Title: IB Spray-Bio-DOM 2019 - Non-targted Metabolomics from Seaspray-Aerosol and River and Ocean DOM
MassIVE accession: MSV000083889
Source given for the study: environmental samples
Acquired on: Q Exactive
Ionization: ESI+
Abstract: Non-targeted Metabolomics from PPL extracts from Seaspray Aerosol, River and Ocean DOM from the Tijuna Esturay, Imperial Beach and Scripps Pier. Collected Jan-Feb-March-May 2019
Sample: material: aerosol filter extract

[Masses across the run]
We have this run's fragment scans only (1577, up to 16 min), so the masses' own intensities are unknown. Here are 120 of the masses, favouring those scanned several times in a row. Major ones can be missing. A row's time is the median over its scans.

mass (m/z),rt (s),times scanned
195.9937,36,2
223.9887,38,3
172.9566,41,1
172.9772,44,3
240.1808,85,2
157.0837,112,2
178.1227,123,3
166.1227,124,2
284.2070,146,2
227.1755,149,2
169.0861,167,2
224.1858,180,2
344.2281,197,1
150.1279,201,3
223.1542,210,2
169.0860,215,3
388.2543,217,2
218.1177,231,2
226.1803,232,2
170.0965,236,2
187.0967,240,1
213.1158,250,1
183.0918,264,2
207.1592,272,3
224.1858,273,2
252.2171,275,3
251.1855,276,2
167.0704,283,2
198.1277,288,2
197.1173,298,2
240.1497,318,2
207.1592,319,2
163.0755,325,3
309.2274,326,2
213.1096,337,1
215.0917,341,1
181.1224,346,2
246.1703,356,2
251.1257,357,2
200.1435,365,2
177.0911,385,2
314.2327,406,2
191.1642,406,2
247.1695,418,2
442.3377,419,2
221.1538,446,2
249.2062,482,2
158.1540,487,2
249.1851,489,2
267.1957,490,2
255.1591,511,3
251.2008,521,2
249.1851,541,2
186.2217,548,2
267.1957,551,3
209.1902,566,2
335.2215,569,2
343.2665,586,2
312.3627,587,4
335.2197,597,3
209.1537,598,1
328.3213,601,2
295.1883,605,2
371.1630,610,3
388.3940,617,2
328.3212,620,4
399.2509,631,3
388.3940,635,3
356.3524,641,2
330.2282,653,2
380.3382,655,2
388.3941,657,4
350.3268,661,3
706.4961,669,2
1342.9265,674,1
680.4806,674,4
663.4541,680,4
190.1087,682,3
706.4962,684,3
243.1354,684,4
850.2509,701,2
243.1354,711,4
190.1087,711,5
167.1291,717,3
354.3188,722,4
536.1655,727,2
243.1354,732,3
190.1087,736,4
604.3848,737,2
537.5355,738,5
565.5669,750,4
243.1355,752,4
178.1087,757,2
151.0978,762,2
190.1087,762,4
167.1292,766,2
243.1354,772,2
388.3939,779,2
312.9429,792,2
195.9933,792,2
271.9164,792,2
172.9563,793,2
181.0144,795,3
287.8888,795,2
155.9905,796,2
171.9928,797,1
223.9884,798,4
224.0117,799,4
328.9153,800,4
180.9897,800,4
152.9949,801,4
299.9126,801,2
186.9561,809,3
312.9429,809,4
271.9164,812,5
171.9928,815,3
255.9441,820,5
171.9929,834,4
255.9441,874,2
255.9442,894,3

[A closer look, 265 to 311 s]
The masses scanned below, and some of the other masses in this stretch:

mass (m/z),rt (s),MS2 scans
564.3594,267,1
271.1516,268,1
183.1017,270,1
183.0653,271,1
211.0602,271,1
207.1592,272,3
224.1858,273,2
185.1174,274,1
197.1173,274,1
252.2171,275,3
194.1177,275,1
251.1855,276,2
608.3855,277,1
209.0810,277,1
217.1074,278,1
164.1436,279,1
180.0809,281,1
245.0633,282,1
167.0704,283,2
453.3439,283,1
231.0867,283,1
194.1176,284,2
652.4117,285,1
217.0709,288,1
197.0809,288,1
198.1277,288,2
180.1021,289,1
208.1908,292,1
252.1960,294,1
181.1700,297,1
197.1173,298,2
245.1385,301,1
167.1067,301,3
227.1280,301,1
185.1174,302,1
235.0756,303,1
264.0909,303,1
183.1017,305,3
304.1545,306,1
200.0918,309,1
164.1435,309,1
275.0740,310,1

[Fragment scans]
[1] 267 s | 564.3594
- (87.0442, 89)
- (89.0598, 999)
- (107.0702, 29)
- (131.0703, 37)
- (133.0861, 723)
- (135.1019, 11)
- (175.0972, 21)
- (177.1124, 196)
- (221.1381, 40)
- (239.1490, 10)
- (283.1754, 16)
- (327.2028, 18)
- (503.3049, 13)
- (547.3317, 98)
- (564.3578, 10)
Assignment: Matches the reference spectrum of dodecaethylene glycol. Formula C24H50O13, ion [M+NH4]+, structure C(COCCOCCOCCOCCOCCOCCOCCO)OCCOCCOCCOCCO. Class: Organooxygen compounds.
Assigned peaks:
- 564.3578 C24H54NO13+ precursor
- 547.3317 C24H51O13+ (NH3 lost)
- 221.1381 C10H21O5+ from *CCOCCOCCOCCOCCO
- 177.1124 C8H17O4+ from *CCOCCOCCOCCO
- 175.0972 C8H15O4+
- 133.0861 C6H13O3+ from *CCOCCOCCO
- 131.0703 C6H11O3+
- 89.0598 C4H9O2+ from *CCOCCO
- 87.0442 C4H7O2+

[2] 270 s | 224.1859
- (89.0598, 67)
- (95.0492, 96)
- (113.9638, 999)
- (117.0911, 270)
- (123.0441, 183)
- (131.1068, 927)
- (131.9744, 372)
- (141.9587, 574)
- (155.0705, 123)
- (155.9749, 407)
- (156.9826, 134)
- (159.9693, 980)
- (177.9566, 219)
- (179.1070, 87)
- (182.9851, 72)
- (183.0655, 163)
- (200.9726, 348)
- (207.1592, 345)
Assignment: C10H26NO4+; most likely C10H22O4 as [M+NH4]+. No structure assigned. Some main peaks are unassigned, so the spectrum may be mixed.

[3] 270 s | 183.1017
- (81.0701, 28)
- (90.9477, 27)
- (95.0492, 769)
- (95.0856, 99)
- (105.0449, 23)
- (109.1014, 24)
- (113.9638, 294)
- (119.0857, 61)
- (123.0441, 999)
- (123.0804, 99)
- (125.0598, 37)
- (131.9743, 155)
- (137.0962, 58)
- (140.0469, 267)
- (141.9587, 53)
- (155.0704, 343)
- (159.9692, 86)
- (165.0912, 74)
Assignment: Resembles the [M+H]+ spectrum of Hydroxytyrosol (OCCc1ccc(O)c(O)c1, m/z 155.0703); the precursor differs by +C2H4. Ion C10H15O3+, neutral C10H14O3. The scaffold is a hypothesis.
Assigned peaks:
- 155.0704 C8H11O3+ (C2H4 lost)
- 140.0469 C7H8O3+•
- 123.0804 C8H11O+ (C2H4O2 lost)
- 123.0441 C7H7O2+ (C3H8O lost)
- 109.1014 C8H13+ (C2H2O3 lost)
- 95.0856 C7H11+ (C3H4O3 lost)
- 95.0492 C6H7O+ (C4H8O2 lost)
- 81.0701 C6H9+

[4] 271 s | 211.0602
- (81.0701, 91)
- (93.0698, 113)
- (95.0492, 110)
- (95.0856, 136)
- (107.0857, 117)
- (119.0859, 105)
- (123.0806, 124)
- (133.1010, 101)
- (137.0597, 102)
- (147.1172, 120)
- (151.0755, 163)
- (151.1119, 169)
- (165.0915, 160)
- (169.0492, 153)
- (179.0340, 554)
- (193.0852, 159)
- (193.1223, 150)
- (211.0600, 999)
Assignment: C10H11O5+; most likely C10H10O5 as [M+H]+. No structure assigned.
Assigned peaks:
- 211.0600 C10H11O5+ precursor
- 179.0340 C9H7O4+ (CH4O lost)
- 169.0492 C8H9O4+ (C2H2O lost)
- 137.0597 C8H9O2+ (C2H2O3 lost)
- 123.0806 C8H11O+ (C2O4 lost)
- 95.0856 C7H11+
- 95.0492 C6H7O+
- 93.0698 C7H9+
- 81.0701 C6H9+

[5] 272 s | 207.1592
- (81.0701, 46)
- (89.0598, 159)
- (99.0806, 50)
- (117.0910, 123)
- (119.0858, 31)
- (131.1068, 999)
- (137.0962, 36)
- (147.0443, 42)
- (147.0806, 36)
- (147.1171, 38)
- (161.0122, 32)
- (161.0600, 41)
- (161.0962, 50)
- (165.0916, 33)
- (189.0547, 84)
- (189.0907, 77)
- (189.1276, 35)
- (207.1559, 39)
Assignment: Elutes with scan 2, and together they fit one molecule, C10H22O4, as [M+NH4]+ there and [M+H]+ here. The ion is then C10H23O4+.
Assigned peaks:
- 131.1068 C7H15O2+ (C3H8O2 lost)
- 117.0910 C6H13O2+ (C4H10O2 lost)
- 99.0806 C6H11O+
- 89.0598 C4H9O2+
- 81.0701 C6H9+

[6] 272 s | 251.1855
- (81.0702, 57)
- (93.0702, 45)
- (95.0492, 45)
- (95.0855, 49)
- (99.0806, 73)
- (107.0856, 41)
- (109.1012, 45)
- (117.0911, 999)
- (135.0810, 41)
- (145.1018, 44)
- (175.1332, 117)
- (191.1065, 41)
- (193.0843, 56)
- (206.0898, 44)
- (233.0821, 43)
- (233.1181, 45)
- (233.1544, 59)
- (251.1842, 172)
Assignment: C12H27O5+; most likely C12H26O5 as [M+H]+. No structure assigned. Class: Organooxygen compounds.
Chance of each structure for C12H26O5 [M+H]+:
- 16% Tetrapropylene glycol, CC(O)COC(C)COC(C)COC(C)CO
- 7% 3-[3-[3-(3-hydroxypropoxy)propoxy]propoxy]propan-1-ol, OCCCOCCCOCCCOCCCO
- 6% CC(O)COC(C)COCC(C)OCC(C)O
- 4% CC(O)COCC(C)OC(C)COCC(C)O
- 67% other
Assigned peaks:
- 251.1842 C12H27O5+ precursor
- 175.1332 C9H19O3+ (C3H8O2 lost)
- 135.0810 C9H11O+
- 117.0911 C6H13O2+
- 109.1012 C8H13+
- 107.0856 C8H11+
- 99.0806 C6H11O+
- 95.0855 C7H11+
- 95.0492 C6H7O+
- 93.0702 C7H9+
- 81.0702 C6H9+

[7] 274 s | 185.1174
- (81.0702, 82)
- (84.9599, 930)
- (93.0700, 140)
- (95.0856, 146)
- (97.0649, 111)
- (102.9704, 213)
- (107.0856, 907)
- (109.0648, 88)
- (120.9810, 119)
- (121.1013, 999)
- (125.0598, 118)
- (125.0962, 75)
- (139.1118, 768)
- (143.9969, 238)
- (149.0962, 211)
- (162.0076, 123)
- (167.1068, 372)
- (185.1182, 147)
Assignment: C10H17O3+; most likely C10H16O3 as [M+H]+. No structure assigned.
Assigned peaks:
- 185.1182 C10H17O3+ precursor
- 167.1068 C10H15O2+ (H2O lost)
- 149.0962 C10H13O+ (2 H2O lost)
- 139.1118 C9H15O+ (CH2O2 lost)
- 125.0962 C8H13O+ (C2H4O2 lost)
- 125.0598 C7H9O2+ (C3H8O lost)
- 121.1013 C9H13+ (CH2O2 + H2O lost)
- 109.0648 C7H9O+ (C3H8O2 lost)
- 107.0856 C8H11+ (C2H6O3 lost)
- 97.0649 C6H9O+ (C4H8O2 lost)
- 95.0856 C7H11+ (C3H6O3 lost)
- 93.0700 C7H9+ (C3H8O3 lost)
- 81.0702 C6H9+

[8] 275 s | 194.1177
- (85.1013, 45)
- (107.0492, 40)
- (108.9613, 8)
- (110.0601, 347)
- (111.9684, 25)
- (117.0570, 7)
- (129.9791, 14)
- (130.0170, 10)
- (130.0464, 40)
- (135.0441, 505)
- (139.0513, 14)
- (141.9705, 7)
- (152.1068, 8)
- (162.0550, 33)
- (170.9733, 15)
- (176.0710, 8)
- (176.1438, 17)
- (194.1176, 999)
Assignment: C11H16NO2+; most likely C11H15NO2 as [M+H]+. No structure assigned.
Chance of each structure for C11H15NO2 [M+H]+:
- 10% 2-phenyl-2-(propylamino)acetic acid, CCCNC(C(=O)O)c1ccccc1
- 90% other
Assigned peaks:
- 194.1176 C11H16NO2+ precursor
- 135.0441 C8H7O2+ (C3H9N lost)
- 110.0601 C6H8NO+ (C5H8O lost)
- 107.0492 C7H7O+ (C4H9NO lost)
- 85.1013 C6H13+

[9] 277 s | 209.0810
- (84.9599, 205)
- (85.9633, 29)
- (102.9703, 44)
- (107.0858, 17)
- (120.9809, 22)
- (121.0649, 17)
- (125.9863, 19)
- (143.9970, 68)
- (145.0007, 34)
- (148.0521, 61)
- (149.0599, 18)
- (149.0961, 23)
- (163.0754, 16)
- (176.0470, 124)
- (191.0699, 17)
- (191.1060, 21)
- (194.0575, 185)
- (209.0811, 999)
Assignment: C11H13O4+; most likely C11H12O4 as [M+H]+. No structure assigned.

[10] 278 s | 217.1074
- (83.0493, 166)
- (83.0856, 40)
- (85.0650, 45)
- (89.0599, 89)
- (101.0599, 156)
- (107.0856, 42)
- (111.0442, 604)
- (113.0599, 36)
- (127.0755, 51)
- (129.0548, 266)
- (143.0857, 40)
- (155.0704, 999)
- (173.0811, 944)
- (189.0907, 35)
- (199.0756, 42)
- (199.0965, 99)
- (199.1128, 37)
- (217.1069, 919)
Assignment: Ion formula C10H17O5+; adduct and structure open.
Assigned peaks:
- 217.1069 C10H17O5+ precursor
- 199.0965 C10H15O4+ (H2O lost)
- 173.0811 C8H13O4+ (C2H4O lost)
- 155.0704 C8H11O3+ (C2H6O2 lost)
- 129.0548 C6H9O3+ (C4H8O2 lost)
- 127.0755 C7H11O2+ (C3H6O3 lost)
- 111.0442 C6H7O2+
- 107.0856 C8H11+
- 101.0599 C5H9O2+
- 89.0599 C4H9O2+
- 85.0650 C5H9O+
- 83.0856 C6H11+
- 83.0493 C5H7O+

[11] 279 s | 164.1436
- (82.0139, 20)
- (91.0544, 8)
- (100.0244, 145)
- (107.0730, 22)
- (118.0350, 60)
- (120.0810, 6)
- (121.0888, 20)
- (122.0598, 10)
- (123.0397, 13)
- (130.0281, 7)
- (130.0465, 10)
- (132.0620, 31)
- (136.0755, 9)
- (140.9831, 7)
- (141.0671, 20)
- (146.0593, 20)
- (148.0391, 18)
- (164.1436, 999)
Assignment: Best ion formula, uncertain: C11H18N+. Another ion of the same compound would help confirm this.

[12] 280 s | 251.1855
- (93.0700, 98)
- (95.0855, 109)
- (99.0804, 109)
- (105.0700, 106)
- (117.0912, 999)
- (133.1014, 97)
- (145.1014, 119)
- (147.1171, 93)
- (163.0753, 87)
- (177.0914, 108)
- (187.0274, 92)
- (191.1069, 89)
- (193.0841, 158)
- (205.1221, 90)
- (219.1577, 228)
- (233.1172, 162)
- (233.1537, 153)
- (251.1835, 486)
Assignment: C12H27O5+; most likely C12H26O5 as [M+H]+. No structure assigned. Class: Organooxygen compounds.
Assigned peaks:
- 251.1835 C12H27O5+ precursor
- 147.1171 C11H15+
- 133.1014 C10H13+
- 117.0912 C6H13O2+
- 105.0700 C8H9+
- 99.0804 C6H11O+
- 95.0855 C7H11+
- 93.0700 C7H9+

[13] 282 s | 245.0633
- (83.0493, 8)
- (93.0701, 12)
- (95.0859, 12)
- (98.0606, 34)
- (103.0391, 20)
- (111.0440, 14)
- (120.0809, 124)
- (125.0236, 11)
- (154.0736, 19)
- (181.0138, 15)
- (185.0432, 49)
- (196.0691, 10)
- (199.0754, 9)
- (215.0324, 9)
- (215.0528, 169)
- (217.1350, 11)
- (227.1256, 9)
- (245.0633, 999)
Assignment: Neutral losses: CH2O to 215.0528, C2H4O2 to 185.0432. Small ions: 103.0391 C4H7O3+, 98.0606 C5H8NO+, 93.0701 C7H9+.

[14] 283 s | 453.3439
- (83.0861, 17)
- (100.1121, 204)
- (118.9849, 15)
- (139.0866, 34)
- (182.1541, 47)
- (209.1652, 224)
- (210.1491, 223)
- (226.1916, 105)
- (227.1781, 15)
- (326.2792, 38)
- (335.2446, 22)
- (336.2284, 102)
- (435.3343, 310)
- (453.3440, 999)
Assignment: Ion formula C24H45N4O4+; adduct and structure open.
Assigned peaks:
- 453.3440 C24H45N4O4+ precursor
- 435.3343 C24H43N4O3+ (H2O lost)
- 336.2284 C18H30N3O3+
- 335.2446 C18H31N4O2+
- 226.1916 C12H24N3O+
- 210.1491 C12H20NO2+
- 209.1652 C12H21N2O+
- 182.1541 C11H20NO+
- 139.0866 C7H11N2O+
- 100.1121 C6H14N+
- 83.0861 C6H11+

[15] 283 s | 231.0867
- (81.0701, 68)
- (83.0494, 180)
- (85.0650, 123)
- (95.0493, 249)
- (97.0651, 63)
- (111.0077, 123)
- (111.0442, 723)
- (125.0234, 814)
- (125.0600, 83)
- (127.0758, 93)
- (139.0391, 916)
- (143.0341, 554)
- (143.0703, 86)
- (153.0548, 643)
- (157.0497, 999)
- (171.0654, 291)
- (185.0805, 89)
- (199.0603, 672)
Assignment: Ion formula C10H15O6+; adduct and structure open.
Assigned peaks:
- 199.0603 C9H11O5+ (CH4O lost)
- 185.0805 C9H13O4+ (CH2O2 lost)
- 171.0654 C8H11O4+ (C2H4O2 lost)
- 157.0497 C7H9O4+ (C3H6O2 lost)
- 153.0548 C8H9O3+ (C2H6O3 lost)
- 143.0703 C7H11O3+ (C3H4O3 lost)
- 143.0341 C6H7O4+ (C4H8O2 lost)
- 139.0391 C7H7O3+ (C3H8O3 lost)
- 127.0758 C7H11O2+
- 125.0600 C7H9O2+
- 125.0234 C6H5O3+
- 111.0442 C6H7O2+
- 111.0077 C5H3O3+
- 97.0651 C6H9O+
- 95.0493 C6H7O+
- 85.0650 C5H9O+
- 83.0494 C5H7O+
- 81.0701 C6H9+

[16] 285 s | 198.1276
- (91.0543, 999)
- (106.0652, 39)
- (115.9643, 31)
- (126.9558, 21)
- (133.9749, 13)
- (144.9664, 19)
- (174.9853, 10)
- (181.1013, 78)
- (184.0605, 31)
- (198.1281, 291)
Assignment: Ion formula C14H16N+; adduct and structure open. Class: Benzene and substituted derivatives.
Assigned peaks:
- 198.1281 C14H16N+ precursor
- 181.1013 C14H13+ (NH3 lost)
- 91.0543 C7H7+

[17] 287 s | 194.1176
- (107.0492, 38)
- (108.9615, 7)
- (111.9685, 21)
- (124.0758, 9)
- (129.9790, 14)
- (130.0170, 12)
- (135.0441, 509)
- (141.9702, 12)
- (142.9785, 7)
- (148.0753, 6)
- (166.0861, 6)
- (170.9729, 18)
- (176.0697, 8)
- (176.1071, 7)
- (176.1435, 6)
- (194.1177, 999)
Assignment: Ion formula C11H16NO2+; adduct and structure open.
Assigned peaks:
- 194.1177 C11H16NO2+ precursor
- 135.0441 C8H7O2+ (C3H9N lost)
- 107.0492 C7H7O+ (C4H9NO lost)

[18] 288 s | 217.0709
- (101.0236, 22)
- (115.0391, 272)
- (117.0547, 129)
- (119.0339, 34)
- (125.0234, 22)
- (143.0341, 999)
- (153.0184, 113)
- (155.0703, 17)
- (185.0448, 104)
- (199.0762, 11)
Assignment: Ion formula C9H13O6+; adduct and structure open.
Chance of each structure for C9H12O6 [M+H]+:
- 44% dimethyl 3,5-dioxoheptanedioate, COC(=O)CC(=O)CC(=O)CC(=O)OC
- 13% methyl 2-[2-(2-methoxy-2-oxoethyl)-1,3-dioxol-2-yl]acetate, COC(=O)CC1(CC(=O)OC)OC=CO1
- 43% other
Assigned peaks:
- 185.0448 C8H9O5+ (CH4O lost)
- 153.0184 C7H5O4+
- 143.0341 C6H7O4+ (C3H6O2 lost)
- 117.0547 C5H9O3+
- 115.0391 C5H7O3+

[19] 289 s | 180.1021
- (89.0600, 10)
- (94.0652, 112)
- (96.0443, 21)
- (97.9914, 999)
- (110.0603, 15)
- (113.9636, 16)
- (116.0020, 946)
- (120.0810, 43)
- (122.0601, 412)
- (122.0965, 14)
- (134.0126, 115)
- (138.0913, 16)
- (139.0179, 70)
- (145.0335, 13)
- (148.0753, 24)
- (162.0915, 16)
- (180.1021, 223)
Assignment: Best ion formula, uncertain: C10H14NO2+. Some main peaks are unassigned, so the spectrum may be mixed.

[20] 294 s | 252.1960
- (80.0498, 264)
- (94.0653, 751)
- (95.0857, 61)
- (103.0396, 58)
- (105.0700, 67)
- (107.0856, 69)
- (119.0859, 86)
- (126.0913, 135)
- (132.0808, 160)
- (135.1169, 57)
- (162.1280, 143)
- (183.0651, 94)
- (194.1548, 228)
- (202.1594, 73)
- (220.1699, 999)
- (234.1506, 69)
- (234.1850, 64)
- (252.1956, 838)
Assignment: Ion formula C15H26NO2+; adduct and structure open.
Assigned peaks:
- 252.1956 C15H26NO2+ precursor
- 234.1850 C15H24NO+ (H2O lost)
- 220.1699 C14H22NO+ (CH4O lost)
- 202.1594 C14H20N+
- 194.1548 C12H20NO+ (C3H6O lost)
- 162.1280 C11H16N+ (C4H10O2 lost)
- 135.1169 C10H15+
- 132.0808 C9H10N+
- 126.0913 C7H12NO+
- 119.0859 C9H11+
- 107.0856 C8H11+
- 105.0700 C8H9+
- 95.0857 C7H11+
- 94.0653 C6H8N+
- 80.0498 C5H6N+

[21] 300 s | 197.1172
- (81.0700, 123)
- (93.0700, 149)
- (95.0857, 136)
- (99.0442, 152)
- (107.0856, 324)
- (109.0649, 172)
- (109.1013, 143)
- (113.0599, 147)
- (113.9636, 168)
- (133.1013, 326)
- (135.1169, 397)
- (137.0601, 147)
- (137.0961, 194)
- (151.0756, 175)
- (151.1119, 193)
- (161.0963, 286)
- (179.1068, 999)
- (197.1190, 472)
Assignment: Formula C11H16O3, ion [M+H]+. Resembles Loliolide (C1=C2C(C)(C)CC(O)CC2(C)OC1=O) but not peak for peak; possibly an isomer. Compound class: Organoheterocyclic compounds > Benzofurans.
Assigned peaks:
- 197.1190 C11H17O3+ precursor
- 179.1068 C11H15O2+ (H2O lost)
- 161.0963 C11H13O+ (2 H2O lost)
- 151.1119 C10H15O+ (CH2O2 lost)
- 151.0756 C9H11O2+ (C2H6O lost)
- 137.0961 C9H13O+ (C2H4O2 lost)
- 137.0601 C8H9O2+ (C3H8O lost)
- 135.1169 C10H15+ (CH2O3 lost)
- 133.1013 C10H13+ (CH2O2 + H2O lost)
- 113.0599 C6H9O2+ (C5H8O lost)
- 109.1013 C8H13+ (C3H4O3 lost)
- 109.0649 C7H9O+ (C4H8O2 lost)
- 107.0856 C8H11+ (C3H6O3 lost)
- 99.0442 C5H7O2+ (C6H10O lost)
- 95.0857 C7H11+
- 93.0700 C7H9+
- 81.0700 C6H9+

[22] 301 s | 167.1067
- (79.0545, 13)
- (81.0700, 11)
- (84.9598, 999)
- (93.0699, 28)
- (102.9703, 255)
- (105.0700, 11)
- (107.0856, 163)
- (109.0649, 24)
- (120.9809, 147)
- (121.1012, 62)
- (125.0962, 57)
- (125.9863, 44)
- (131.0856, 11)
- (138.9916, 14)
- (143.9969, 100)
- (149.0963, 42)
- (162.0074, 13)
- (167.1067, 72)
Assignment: Best ion formula, uncertain: C10H15O2+. Some main peaks are unassigned, so the spectrum may be mixed.

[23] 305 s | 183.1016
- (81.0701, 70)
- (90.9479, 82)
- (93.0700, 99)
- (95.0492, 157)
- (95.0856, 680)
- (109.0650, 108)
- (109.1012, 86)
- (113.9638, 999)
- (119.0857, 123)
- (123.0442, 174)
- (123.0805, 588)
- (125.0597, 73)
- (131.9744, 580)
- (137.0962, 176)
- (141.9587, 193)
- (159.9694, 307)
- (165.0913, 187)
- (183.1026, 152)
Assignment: C10H15O3+; most likely C10H14O3 as [M+H]+. No structure assigned.
Assigned peaks:
- 183.1026 C10H15O3+ precursor
- 165.0913 C10H13O2+ (H2O lost)
- 137.0962 C9H13O+ (CH2O2 lost)
- 125.0597 C7H9O2+ (C3H6O lost)
- 123.0805 C8H11O+ (C2H4O2 lost)
- 123.0442 C7H7O2+ (C3H8O lost)
- 119.0857 C9H11+ (CH2O2 + H2O lost)
- 109.1012 C8H13+ (C2H2O3 lost)
- 109.0650 C7H9O+ (C3H6O2 lost)
- 95.0856 C7H11+ (C3H4O3 lost)
- 95.0492 C6H7O+ (C4H8O2 lost)
- 93.0700 C7H9+ (C3H6O3 lost)
- 81.0701 C6H9+

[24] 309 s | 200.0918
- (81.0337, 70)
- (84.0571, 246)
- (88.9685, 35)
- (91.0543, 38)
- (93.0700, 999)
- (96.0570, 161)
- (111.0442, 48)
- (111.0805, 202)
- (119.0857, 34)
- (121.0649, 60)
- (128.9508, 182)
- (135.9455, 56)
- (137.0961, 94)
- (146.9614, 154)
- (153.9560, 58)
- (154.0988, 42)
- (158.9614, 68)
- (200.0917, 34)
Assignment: Ion formula C9H14NO4+; adduct and structure open.
Assigned peaks:
- 200.0917 C9H14NO4+ precursor
- 121.0649 C8H9O+ (CH5NO3 lost)
- 111.0805 C7H11O+ (C2H3NO3 lost)
- 111.0442 C6H7O2+ (C3H7NO2 lost)
- 93.0700 C7H9+
- 81.0337 C5H5O+

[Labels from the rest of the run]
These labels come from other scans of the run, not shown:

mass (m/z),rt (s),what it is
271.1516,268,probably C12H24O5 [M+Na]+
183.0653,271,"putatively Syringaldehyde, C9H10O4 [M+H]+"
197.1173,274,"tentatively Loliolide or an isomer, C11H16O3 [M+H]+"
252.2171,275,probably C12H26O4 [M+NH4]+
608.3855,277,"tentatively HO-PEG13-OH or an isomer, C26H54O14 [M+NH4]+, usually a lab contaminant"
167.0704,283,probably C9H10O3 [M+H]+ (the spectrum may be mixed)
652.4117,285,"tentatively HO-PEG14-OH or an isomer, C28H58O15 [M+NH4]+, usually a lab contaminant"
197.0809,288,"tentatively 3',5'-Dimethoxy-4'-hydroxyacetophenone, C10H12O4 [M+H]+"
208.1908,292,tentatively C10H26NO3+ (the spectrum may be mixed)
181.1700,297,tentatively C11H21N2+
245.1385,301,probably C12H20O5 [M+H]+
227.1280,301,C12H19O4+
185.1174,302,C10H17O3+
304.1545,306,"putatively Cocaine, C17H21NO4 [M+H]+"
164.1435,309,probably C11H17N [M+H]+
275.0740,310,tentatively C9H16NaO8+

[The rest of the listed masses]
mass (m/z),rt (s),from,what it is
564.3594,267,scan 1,"putatively dodecaethylene glycol, C24H50O13 [M+NH4]+, usually a lab contaminant"
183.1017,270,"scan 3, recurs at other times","probably C10H14O3 [M+H]+ (perhaps background, or a peak's tail)"
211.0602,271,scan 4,probably C10H10O5 [M+H]+
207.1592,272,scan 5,probably C10H22O4 [M+H]+
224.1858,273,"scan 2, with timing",probably [M+NH4]+ of the molecule that gives 207.1592 (C10H22O4)
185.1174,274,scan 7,probably C10H16O3 [M+H]+
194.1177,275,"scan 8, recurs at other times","probably C11H15NO2 [M+H]+ (perhaps background, or a peak's tail)"
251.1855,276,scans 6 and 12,probably C12H26O5 [M+H]+
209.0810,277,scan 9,probably C11H12O4 [M+H]+
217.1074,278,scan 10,C10H17O5+
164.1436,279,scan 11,tentatively C11H18N+
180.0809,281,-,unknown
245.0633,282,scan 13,unknown
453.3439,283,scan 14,C24H45N4O4+
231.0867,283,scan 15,C10H15O6+
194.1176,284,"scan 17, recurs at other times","C11H16NO2+ (perhaps background, or a peak's tail)"
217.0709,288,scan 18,C9H13O6+
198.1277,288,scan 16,C14H16N+
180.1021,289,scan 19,tentatively C10H14NO2+ (the spectrum may be mixed)
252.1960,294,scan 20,C15H26NO2+
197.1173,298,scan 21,"tentatively Loliolide or an isomer, C11H16O3 [M+H]+"
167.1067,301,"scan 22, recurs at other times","tentatively C10H15O2+ (the spectrum may be mixed) (perhaps background, or a peak's tail)"
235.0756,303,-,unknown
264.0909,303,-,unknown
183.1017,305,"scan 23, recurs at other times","probably C10H14O3 [M+H]+ (perhaps background, or a peak's tail)"
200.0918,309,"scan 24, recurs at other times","C9H14NO4+ (perhaps background, or a peak's tail)"

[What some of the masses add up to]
- At 272 s, 2 masses probably come from one molecule, C10H22O4: 207.1592 [M+H]+ and 224.1858 [M+NH4]+.